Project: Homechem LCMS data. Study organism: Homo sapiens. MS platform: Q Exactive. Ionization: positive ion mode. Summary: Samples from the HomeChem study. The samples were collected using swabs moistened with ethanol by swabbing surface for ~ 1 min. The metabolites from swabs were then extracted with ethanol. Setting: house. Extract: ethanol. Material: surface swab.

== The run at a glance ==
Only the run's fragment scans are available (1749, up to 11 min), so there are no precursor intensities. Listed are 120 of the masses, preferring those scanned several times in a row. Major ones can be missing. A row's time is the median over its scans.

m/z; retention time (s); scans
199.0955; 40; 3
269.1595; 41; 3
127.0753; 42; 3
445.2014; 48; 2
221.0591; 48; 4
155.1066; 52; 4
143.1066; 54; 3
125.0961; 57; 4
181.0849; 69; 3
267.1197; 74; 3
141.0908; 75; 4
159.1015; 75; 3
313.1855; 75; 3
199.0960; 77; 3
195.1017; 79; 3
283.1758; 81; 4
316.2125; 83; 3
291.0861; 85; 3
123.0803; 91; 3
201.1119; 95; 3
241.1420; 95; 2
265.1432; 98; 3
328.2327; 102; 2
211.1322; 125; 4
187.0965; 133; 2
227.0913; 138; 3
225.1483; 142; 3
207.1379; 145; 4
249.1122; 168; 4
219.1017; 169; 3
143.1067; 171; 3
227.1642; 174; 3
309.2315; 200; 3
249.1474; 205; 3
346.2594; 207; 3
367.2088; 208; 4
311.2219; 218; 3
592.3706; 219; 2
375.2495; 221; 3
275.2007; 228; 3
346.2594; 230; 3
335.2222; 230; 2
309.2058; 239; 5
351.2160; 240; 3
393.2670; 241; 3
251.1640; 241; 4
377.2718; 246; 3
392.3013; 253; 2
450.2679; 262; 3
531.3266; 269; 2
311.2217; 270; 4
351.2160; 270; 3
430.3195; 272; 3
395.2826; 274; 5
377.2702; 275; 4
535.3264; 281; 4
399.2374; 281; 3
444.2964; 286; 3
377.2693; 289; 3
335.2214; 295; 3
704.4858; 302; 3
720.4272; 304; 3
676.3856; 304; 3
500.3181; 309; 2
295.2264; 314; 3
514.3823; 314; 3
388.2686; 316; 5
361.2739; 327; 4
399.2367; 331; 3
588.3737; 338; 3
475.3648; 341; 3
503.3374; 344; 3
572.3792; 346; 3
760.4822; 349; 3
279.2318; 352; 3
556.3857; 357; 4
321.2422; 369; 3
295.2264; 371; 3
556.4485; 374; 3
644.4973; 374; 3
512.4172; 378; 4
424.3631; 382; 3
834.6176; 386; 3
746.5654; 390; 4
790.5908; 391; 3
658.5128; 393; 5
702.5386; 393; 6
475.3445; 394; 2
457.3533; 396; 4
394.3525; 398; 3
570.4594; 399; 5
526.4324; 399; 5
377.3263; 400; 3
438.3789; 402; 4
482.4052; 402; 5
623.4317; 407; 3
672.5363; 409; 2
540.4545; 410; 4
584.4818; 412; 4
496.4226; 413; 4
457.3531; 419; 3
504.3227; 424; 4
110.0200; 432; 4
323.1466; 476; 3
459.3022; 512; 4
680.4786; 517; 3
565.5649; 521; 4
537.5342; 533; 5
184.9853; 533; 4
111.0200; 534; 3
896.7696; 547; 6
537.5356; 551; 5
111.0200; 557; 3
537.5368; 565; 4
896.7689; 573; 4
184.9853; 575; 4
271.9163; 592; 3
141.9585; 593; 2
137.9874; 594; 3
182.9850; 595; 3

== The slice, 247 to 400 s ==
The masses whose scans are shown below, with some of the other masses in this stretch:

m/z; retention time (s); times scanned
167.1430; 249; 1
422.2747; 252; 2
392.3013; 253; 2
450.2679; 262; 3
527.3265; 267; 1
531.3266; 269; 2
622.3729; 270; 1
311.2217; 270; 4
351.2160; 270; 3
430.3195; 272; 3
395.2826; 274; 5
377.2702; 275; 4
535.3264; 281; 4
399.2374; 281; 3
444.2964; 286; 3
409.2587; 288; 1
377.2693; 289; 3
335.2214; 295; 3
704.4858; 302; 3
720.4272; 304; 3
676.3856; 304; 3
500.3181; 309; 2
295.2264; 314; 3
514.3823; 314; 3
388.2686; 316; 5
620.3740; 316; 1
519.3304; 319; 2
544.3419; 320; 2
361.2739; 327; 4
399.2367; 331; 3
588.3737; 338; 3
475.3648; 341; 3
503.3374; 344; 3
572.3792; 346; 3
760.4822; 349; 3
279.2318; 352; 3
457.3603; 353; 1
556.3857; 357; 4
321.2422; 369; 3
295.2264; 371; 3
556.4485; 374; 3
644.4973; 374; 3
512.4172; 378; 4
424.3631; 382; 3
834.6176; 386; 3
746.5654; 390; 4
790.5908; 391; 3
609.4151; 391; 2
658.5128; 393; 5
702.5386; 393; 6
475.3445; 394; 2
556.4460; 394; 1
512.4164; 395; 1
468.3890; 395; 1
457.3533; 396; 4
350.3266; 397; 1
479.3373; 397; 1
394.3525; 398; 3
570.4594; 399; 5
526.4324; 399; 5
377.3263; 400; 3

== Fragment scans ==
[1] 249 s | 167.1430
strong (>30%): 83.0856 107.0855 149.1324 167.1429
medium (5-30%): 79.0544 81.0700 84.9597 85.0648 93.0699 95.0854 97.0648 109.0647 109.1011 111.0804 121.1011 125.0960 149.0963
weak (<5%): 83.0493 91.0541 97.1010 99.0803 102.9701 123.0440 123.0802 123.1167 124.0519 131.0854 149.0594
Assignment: The ion is C11H19O+.
Assigned peaks: 79.0544: C6H7+ | 81.0700: C6H9+ | 83.0493: C5H7O+ | 83.0856: C6H11+ | 85.0648: C5H9O+ | 93.0699: C7H9+ | 95.0854: C7H11+ | 97.0648: C6H9O+ | 107.0855: C8H11+ | 109.0647: C7H9O+ | 109.1011: C8H13+ | 111.0804: C7H11O+ | 121.1011: C9H13+ | 123.1167: C9H15+ | 149.1324: C11H17+ | 167.1429: precursor

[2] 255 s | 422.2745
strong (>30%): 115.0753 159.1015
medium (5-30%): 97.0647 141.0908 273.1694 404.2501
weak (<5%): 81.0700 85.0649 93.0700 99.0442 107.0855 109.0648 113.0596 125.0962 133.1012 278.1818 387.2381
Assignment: Ion C20H40NO8+, likely [M+NH4]+ of C20H36O8; structure open.
Assigned peaks: 97.0647: C6H9O+ | 99.0442: C5H7O2+ | 115.0753: C6H11O2+ | 141.0908: C8H13O2+ | 159.1015: C8H15O3+ | 273.1694: C14H25O5+ | 387.2381: C20H35O7+
Ranked candidates for C20H36O8 [M+NH4]+: O=C(CCCCCOC(=O)CCCCCOC(=O)CCCCCO)OCCO: 0.14 | O=C(CCCCCO)OCCCCCC(=O)OCCOC(=O)CCCCCO (in silico): 0.05 | something else: 0.81

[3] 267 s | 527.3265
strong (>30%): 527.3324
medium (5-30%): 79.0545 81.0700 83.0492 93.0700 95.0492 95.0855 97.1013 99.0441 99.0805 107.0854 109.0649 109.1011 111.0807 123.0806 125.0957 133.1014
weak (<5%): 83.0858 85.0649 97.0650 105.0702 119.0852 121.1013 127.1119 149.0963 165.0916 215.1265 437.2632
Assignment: By mass alone: 149.0963 C10H13O+, 133.1014 C10H13+, 127.1119 C8H15O+, 123.0806 C8H11O+, 121.1013 C9H13+, 119.0852 C9H11+, 111.0807 C7H11O+, 109.1011 C8H13+, 109.0649 C7H9O+, 107.0854 C8H11+, 105.0702 C8H9+, 99.0805 C6H11O+, 99.0441 C5H7O2+, 97.1013 C7H13+, 97.0650 C6H9O+, 95.0855 C7H11+, 95.0492 C6H7O+, 93.0700 C7H9+, 85.0649 C5H9O+, 83.0858 C6H11+, 83.0492 C5H7O+, 81.0700 C6H9+, 79.0545 C6H7+. Formula candidates: C34H43N2O3+, score 0.17.

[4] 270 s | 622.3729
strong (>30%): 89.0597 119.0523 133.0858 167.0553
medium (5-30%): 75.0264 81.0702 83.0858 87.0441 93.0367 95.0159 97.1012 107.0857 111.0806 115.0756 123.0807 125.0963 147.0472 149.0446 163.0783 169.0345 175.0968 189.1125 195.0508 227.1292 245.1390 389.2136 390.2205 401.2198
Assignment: By mass alone: 123.0807 C8H11O+, 115.0756 C6H11O2+, 111.0806 C7H11O+, 107.0857 C8H11+, 97.1012 C7H13+, 89.0597 C4H9O2+, 87.0441 C4H7O2+, 83.0858 C6H11+, 81.0702 C6H9+.

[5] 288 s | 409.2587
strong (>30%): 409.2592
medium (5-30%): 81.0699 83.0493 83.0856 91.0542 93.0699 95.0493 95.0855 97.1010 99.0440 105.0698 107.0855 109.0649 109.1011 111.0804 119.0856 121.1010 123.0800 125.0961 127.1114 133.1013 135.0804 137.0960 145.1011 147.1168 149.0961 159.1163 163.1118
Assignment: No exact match. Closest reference: 5-(4-acetyloxy-3-hydroxy-2,5,5,8a-tetramethyl-3,4,4a,6,7,8-hexahydronaphthalen-1-yl)-3-methylpentanoic acid, CC(=O)OC1C(O)C(C)=C(CCC(C)CC(=O)O)C2(C)CCCC(C)(C)C12 ([M+H]+ 381.2636), shifted by +27.9949 (+CO). So [M+H]+ of C23H36O6. Treat the relationship as a lead only.
Assigned peaks: 81.0699: C6H9+ | 83.0493: C5H7O+ | 83.0856: C6H11+ | 91.0542: C7H7+ | 93.0699: C7H9+ | 95.0493: C6H7O+ | 95.0855: C7H11+ | 99.0440: C5H7O2+ | 105.0698: C8H9+ | 107.0855: C8H11+ | 109.0649: C7H9O+ | 109.1011: C8H13+ | 111.0804: C7H11O+ | 119.0856: C9H11+ | 121.1010: C9H13+ | 123.0800: C8H11O+ | 133.1013: C10H13+ | 135.0804: C9H11O+ | 137.0960: C9H13O+ | 145.1011: C11H13+ | 147.1168: C11H15+ | 149.0961: C10H13O+ | 159.1163: C12H15+ | 163.1118: C11H15O+ | 409.2592: precursor

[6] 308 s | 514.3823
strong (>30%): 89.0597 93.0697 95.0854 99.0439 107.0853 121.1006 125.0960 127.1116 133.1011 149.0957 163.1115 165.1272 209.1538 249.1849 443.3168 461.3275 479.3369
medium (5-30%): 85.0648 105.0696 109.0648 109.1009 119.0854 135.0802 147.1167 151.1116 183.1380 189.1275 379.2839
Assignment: By mass alone: 147.1167 C11H15+, 133.1011 C10H13+, 121.1006 C9H13+, 119.0854 C9H11+, 109.1009 C8H13+, 107.0853 C8H11+, 105.0696 C8H9+, 95.0854 C7H11+, 93.0697 C7H9+, 89.0597 C4H9O2+.

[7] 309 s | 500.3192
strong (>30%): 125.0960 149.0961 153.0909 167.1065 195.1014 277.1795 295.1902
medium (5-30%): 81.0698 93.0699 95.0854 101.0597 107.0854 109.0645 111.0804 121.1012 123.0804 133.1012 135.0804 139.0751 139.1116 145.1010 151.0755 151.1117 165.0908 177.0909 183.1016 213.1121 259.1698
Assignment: Ion C26H46NO8+, likely [M+NH4]+ of C26H42O8; structure open. This scan alone may not settle the call.
Assigned peaks: 81.0698: C6H9+ | 93.0699: C7H9+ | 95.0854: C7H11+ | 101.0597: C5H9O2+ | 107.0854: C8H11+ | 109.0645: C7H9O+ | 111.0804: C7H11O+ | 121.1012: C9H13+ | 123.0804: C8H11O+ | 133.1012: C10H13+ | 135.0804: C9H11O+ | 139.0751: C8H11O2+ | 139.1116: C9H15O+ | 145.1010: C11H13+ | 149.0961: C10H13O+ | 151.0755: C9H11O2+ | 151.1117: C10H15O+ | 153.0909: C9H13O2+ | 165.0908: C10H13O2+ | 167.1065: C10H15O2+ | 177.0909: C11H13O2+ | 183.1016: C10H15O3+ | 195.1014: C11H15O3+ | 213.1121: C11H17O4+ | 259.1698: C17H23O2+ | 277.1795: C17H25O3+ | 295.1902: C17H27O4+

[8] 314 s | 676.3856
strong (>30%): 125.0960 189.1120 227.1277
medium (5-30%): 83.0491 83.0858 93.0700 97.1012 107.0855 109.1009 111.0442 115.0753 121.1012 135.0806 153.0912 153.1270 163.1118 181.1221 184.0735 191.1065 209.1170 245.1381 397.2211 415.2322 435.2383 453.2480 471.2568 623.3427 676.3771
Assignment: By mass alone: 163.1118 C11H15O+, 135.0806 C9H11O+, 121.1012 C9H13+, 111.0442 C6H7O2+, 109.1009 C8H13+, 107.0855 C8H11+, 97.1012 C7H13+, 93.0700 C7H9+, 83.0858 C6H11+. Formula candidates: C40H54NO8+, score 0.13.

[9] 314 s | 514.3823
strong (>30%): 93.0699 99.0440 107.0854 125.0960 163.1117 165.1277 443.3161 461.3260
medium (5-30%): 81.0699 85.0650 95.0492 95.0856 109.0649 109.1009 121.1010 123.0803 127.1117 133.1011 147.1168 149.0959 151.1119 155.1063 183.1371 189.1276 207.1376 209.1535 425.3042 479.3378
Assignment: By mass alone: 165.1277 C11H17O+, 151.1119 C10H15O+, 147.1168 C11H15+, 133.1011 C10H13+, 121.1010 C9H13+, 109.1009 C8H13+, 109.0649 C7H9O+, 107.0854 C8H11+, 95.0856 C7H11+, 95.0492 C6H7O+, 93.0699 C7H9+, 85.0650 C5H9O+, 81.0699 C6H9+.

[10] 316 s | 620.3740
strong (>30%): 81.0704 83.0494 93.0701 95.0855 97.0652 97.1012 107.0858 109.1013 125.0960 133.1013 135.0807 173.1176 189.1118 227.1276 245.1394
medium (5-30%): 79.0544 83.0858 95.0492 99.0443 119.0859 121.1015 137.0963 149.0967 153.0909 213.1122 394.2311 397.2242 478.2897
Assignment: Best ion formula, uncertain: C28H59O12S+. The selected precursor is its M+1 isotope peak.

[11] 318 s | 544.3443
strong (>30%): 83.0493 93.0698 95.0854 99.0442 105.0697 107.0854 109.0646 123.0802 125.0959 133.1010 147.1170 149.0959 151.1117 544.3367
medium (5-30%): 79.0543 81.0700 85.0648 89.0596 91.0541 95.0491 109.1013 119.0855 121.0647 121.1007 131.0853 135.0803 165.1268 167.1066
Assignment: By mass alone: 147.1170 C11H15+, 133.1010 C10H13+, 131.0853 C10H11+, 121.1007 C9H13+, 119.0855 C9H11+, 109.1013 C8H13+, 107.0854 C8H11+, 105.0697 C8H9+, 99.0442 C5H7O2+, 95.0854 C7H11+, 93.0698 C7H9+, 91.0541 C7H7+, 89.0596 C4H9O2+, 83.0493 C5H7O+, 81.0700 C6H9+, 79.0543 C6H7+. Formula candidates: C32H50NO4S+, score 0.19.

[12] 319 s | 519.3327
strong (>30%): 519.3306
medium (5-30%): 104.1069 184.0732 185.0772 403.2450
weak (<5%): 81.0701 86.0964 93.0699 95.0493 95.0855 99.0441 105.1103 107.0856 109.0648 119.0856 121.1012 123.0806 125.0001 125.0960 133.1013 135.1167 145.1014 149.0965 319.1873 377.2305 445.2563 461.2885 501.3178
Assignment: By mass alone: 149.0965 C10H13O+, 145.1014 C11H13+, 135.1167 C10H15+, 133.1013 C10H13+, 123.0806 C8H11O+, 121.1012 C9H13+, 119.0856 C9H11+, 107.0856 C8H11+, 104.1069 C5H14NO+, 95.0855 C7H11+, 95.0493 C6H7O+, 93.0699 C7H9+, 86.0964 C5H12N+, 81.0701 C6H9+.

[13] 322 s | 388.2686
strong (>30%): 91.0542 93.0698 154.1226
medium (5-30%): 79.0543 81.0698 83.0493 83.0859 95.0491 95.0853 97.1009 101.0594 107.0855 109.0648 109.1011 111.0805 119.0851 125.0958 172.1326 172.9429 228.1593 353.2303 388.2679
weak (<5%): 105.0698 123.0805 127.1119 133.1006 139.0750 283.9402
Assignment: Best ion formula, uncertain: C20H38NO6+.
Assigned peaks: 79.0543: C6H7+ | 81.0698: C6H9+ | 83.0493: C5H7O+ | 83.0859: C6H11+ | 91.0542: C7H7+ | 93.0698: C7H9+ | 95.0491: C6H7O+ | 95.0853: C7H11+ | 97.1009: C7H13+ | 101.0594: C5H9O2+ | 107.0855: C8H11+ | 109.0648: C7H9O+ | 109.1011: C8H13+ | 111.0805: C7H11O+ | 119.0851: C9H11+ | 123.0805: C8H11O+ | 133.1006: C10H13+ | 139.0750: C8H11O2+ | 154.1226: C9H16NO+ | 172.1326: C9H18NO2+ | 228.1593: C12H22NO3+ | 353.2303: C20H33O5+ | 388.2679: precursor

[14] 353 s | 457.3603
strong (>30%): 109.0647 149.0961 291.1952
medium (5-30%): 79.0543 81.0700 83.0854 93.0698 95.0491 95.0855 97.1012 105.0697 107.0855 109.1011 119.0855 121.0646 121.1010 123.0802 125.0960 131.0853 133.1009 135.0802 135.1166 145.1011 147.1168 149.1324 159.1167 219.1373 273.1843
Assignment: By mass alone: 159.1167 C12H15+, 149.1324 C11H17+, 147.1168 C11H15+, 145.1011 C11H13+, 135.1166 C10H15+, 133.1009 C10H13+, 131.0853 C10H11+, 121.1010 C9H13+, 119.0855 C9H11+, 109.1011 C8H13+, 107.0855 C8H11+, 105.0697 C8H9+, 97.1012 C7H13+, 95.0855 C7H11+, 93.0698 C7H9+, 83.0854 C6H11+, 81.0700 C6H9+, 79.0543 C6H7+.

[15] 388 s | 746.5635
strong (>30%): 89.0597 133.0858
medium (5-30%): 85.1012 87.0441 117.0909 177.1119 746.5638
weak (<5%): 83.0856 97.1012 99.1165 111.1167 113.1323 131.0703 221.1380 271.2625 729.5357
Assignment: Tentatively CCCCCCCCCCCCCOCCOCCOCCOCCOCCOCCOCCOCCOCCOCCOCCOCCO or a related isomer (C37H76O13, [M+NH4]+).
Assigned peaks: 85.1012: C6H13+ | 87.0441: C4H7O2+ | 89.0597: C4H9O2+ | 117.0909: C6H13O2+ | 133.0858: C6H13O3+ | 177.1119: C8H17O4+ | 746.5638: precursor
Ranked candidates for C37H76O13 [M+NH4]+: CCCCCCCCCCCCCOCCOCCOCCOCCOCCOCCOCCOCCOCCOCCOCCOCCO: 0.37 | CC(C)CCCCCCCCCCOCCOCCOCCOCCOCCOCCOCCOCCOCCOCCOCCOCCO: 0.04 | something else: 0.59

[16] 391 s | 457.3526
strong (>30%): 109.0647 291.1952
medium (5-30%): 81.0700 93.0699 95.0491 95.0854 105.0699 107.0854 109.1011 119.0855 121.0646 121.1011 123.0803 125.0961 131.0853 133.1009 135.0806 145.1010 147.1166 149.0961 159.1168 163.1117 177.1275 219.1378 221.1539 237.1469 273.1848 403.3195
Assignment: By mass alone: 159.1168 C12H15+, 147.1166 C11H15+, 145.1010 C11H13+, 135.0806 C9H11O+, 133.1009 C10H13+, 131.0853 C10H11+, 121.1011 C9H13+, 119.0855 C9H11+, 109.1011 C8H13+, 107.0854 C8H11+, 105.0699 C8H9+, 95.0854 C7H11+, 93.0699 C7H9+, 81.0700 C6H9+. Formula candidates: C27H45N4O2+, score 0.11.

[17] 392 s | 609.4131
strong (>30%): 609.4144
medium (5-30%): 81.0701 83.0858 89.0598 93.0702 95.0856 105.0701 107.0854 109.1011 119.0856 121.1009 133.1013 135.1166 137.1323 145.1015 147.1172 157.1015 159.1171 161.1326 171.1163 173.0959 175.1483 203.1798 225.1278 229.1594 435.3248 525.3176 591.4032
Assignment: Best ion formula, uncertain: C38H57O6+.
Assigned peaks: 81.0701: C6H9+ | 83.0858: C6H11+ | 93.0702: C7H9+ | 95.0856: C7H11+ | 105.0701: C8H9+ | 107.0854: C8H11+ | 109.1011: C8H13+ | 119.0856: C9H11+ | 121.1009: C9H13+ | 133.1013: C10H13+ | 135.1166: C10H15+ | 137.1323: C10H17+ | 145.1015: C11H13+ | 147.1172: C11H15+ | 157.1015: C12H13+ | 159.1171: C12H15+ | 161.1326: C12H17+ | 171.1163: C13H15+ | 173.0959: C12H13O+ | 175.1483: C13H19+ | 203.1798: C15H23+ | 225.1278: C16H17O+ | 229.1594: C16H21O+ | 435.3248: C30H43O2+ | 525.3176: C32H45O6+ | 591.4032: C38H55O5+ | 609.4144: precursor

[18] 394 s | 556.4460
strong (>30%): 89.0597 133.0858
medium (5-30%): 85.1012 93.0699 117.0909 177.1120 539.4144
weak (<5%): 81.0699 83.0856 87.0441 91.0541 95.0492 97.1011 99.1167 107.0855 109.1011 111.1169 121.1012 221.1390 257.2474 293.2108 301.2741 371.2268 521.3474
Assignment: By mass alone: 93.0699 C7H9+, 89.0597 C4H9O2+, 85.1012 C6H13+.

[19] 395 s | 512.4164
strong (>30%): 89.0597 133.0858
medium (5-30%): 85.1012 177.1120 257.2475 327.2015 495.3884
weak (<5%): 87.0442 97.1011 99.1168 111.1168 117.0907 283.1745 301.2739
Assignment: [M+NH4]+ of C26H54O8; probably Dodecylheptaglycol, CCCCCCCCCCCCOCCOCCOCCOCCOCCOCCOCCO or a near isomer. Likely class: Organooxygen compounds.
Assigned peaks: 85.1012: C6H13+ | 89.0597: C4H9O2+ | 133.0858: C6H13O3+ | 177.1120: C8H17O4+ | 257.2475: C16H33O2+ | 327.2015: C14H31O8+ | 495.3884: C26H55O8+

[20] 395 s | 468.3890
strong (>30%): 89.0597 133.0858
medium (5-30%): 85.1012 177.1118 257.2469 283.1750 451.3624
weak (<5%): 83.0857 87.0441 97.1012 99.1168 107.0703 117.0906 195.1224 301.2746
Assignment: Ion C24H54NO7+, likely [M+NH4]+ of C24H50O7; structure open. Likely class: Organooxygen compounds.
Assigned peaks: 85.1012: C6H13+ | 257.2469: C16H33O2+ | 283.1750: C12H27O7+ | 451.3624: C24H51O7+
Ranked candidates for C24H50O7 [M+NH4]+: Hexaethylene glycol monododecyl ether, CCCCCCCCCCCCOCCOCCOCCOCCOCCOCCO: 0.38 | CCCCCCCCCCC(C)OCCOCCOCCOCCOCCOCCO (in silico): 0.05 | something else: 0.57

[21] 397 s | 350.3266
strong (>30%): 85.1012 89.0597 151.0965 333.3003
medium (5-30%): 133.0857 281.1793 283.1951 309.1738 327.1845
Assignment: Tentatively 2-[2-(2-tridecoxyethoxy)ethoxy]ethanol, CCCCCCCCCCCCCOCCOCCOCCO or a related isomer (C19H40O4, [M+NH4]+).
Assigned peaks: 85.1012: C6H13+ | 151.0965: C6H15O4+ | 333.3003: C19H41O4+

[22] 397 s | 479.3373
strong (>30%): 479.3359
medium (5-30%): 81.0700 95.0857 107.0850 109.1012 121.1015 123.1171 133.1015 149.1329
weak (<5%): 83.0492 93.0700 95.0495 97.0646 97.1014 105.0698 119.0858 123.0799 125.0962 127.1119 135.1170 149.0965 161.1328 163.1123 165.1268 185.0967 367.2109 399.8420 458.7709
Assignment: Best ion formula, uncertain: C28H47O6+.
Assigned peaks: 81.0700: C6H9+ | 83.0492: C5H7O+ | 93.0700: C7H9+ | 95.0495: C6H7O+ | 95.0857: C7H11+ | 97.0646: C6H9O+ | 97.1014: C7H13+ | 105.0698: C8H9+ | 107.0850: C8H11+ | 109.1012: C8H13+ | 119.0858: C9H11+ | 121.1015: C9H13+ | 123.0799: C8H11O+ | 123.1171: C9H15+ | 127.1119: C8H15O+ | 133.1015: C10H13+ | 135.1170: C10H15+ | 149.0965: C10H13O+ | 149.1329: C11H17+ | 161.1328: C12H17+ | 163.1123: C11H15O+ | 165.1268: C11H17O+ | 185.0967: C13H13O+ | 367.2109: C20H31O6+ | 479.3359: precursor

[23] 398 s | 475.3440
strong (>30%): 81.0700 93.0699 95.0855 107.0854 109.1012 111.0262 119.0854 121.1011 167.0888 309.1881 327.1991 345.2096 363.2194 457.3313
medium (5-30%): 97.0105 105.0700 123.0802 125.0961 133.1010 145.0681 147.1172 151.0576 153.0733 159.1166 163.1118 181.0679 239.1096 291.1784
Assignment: By mass alone: 159.1166 C12H15+, 147.1172 C11H15+, 133.1010 C10H13+, 121.1011 C9H13+, 119.0854 C9H11+, 109.1012 C8H13+, 107.0854 C8H11+, 105.0700 C8H9+, 95.0855 C7H11+, 93.0699 C7H9+, 81.0700 C6H9+. Formula candidates: C26H51O5S+, score 0.20.

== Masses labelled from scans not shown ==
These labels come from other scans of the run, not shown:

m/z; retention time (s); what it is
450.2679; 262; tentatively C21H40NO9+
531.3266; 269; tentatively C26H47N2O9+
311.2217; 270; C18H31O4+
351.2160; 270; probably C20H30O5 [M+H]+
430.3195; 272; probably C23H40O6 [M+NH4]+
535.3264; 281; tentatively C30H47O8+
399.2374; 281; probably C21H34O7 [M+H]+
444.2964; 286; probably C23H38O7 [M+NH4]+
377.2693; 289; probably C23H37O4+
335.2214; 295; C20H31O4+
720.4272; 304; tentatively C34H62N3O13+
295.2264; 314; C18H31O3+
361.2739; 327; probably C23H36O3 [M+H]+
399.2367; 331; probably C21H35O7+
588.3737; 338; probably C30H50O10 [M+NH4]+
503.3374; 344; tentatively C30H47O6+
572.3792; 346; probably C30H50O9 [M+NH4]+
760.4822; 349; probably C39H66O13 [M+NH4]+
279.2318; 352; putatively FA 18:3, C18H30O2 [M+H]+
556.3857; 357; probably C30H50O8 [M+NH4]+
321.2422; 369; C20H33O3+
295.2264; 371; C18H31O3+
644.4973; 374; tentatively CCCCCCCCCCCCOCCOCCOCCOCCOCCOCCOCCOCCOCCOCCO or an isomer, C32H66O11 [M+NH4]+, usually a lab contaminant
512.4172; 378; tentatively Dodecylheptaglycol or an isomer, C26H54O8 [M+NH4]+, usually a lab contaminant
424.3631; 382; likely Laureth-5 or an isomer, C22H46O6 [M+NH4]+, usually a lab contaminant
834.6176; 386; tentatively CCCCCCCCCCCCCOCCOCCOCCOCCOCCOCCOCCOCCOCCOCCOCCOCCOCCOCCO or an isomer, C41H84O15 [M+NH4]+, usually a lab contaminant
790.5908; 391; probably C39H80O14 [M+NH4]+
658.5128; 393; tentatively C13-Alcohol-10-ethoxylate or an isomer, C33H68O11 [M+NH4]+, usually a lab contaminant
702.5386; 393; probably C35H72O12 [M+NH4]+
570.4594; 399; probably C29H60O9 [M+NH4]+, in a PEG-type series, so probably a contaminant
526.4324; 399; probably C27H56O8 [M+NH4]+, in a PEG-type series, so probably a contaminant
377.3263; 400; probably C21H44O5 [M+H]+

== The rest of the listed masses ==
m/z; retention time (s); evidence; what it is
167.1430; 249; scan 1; C11H19O+
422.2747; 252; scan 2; probably C20H36O8 [M+NH4]+
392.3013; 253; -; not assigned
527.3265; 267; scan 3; not assigned
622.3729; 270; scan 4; not assigned
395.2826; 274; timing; probably [M+H-H2O]+ of the molecule that gives 430.3195 (C23H40O6)
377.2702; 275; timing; probably [M+H-2H2O]+ of the molecule that gives 430.3195 (C23H40O6)
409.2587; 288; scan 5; probably C23H36O6 [M+H]+
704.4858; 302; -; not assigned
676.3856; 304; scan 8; not assigned
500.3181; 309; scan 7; probably C26H42O8 [M+NH4]+
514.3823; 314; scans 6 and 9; not assigned
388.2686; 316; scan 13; tentatively C20H38NO6+
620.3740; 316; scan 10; perhaps an isotope peak of C28H59O12S+
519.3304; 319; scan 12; not assigned
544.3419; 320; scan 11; not assigned
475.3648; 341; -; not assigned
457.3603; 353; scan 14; not assigned
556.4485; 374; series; probably an ethoxylated polymer, one of a series with steps of C2H4O
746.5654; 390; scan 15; tentatively CCCCCCCCCCCCCOCCOCCOCCOCCOCCOCCOCCOCCOCCOCCOCCOCCO or an isomer, C37H76O13 [M+NH4]+, usually a lab contaminant
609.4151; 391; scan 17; tentatively C38H57O6+
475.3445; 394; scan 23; not assigned
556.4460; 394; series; probably an ethoxylated polymer, one of a series with steps of C2H4O
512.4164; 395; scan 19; likely Dodecylheptaglycol or an isomer, C26H54O8 [M+NH4]+, usually a lab contaminant
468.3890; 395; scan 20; probably C24H50O7 [M+NH4]+, in a PEG-type series, so probably a contaminant
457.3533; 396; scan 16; not assigned
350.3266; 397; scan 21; tentatively 2-[2-(2-tridecoxyethoxy)ethoxy]ethanol or an isomer, C19H40O4 [M+NH4]+, usually a lab contaminant
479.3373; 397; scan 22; tentatively C28H47O6+
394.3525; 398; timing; probably [M+NH4]+ of the molecule that gives 377.3263 (C21H44O5)

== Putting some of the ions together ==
- At 272 s, 3 masses probably come from one molecule, C23H40O6: 430.3195 [M+NH4]+, 395.2826 [M+H-H2O]+ and 377.2702 [M+H-2H2O]+.
- At 400 s, 2 masses probably come from one molecule, C21H44O5: 377.3263 [M+H]+ and 394.3525 [M+NH4]+.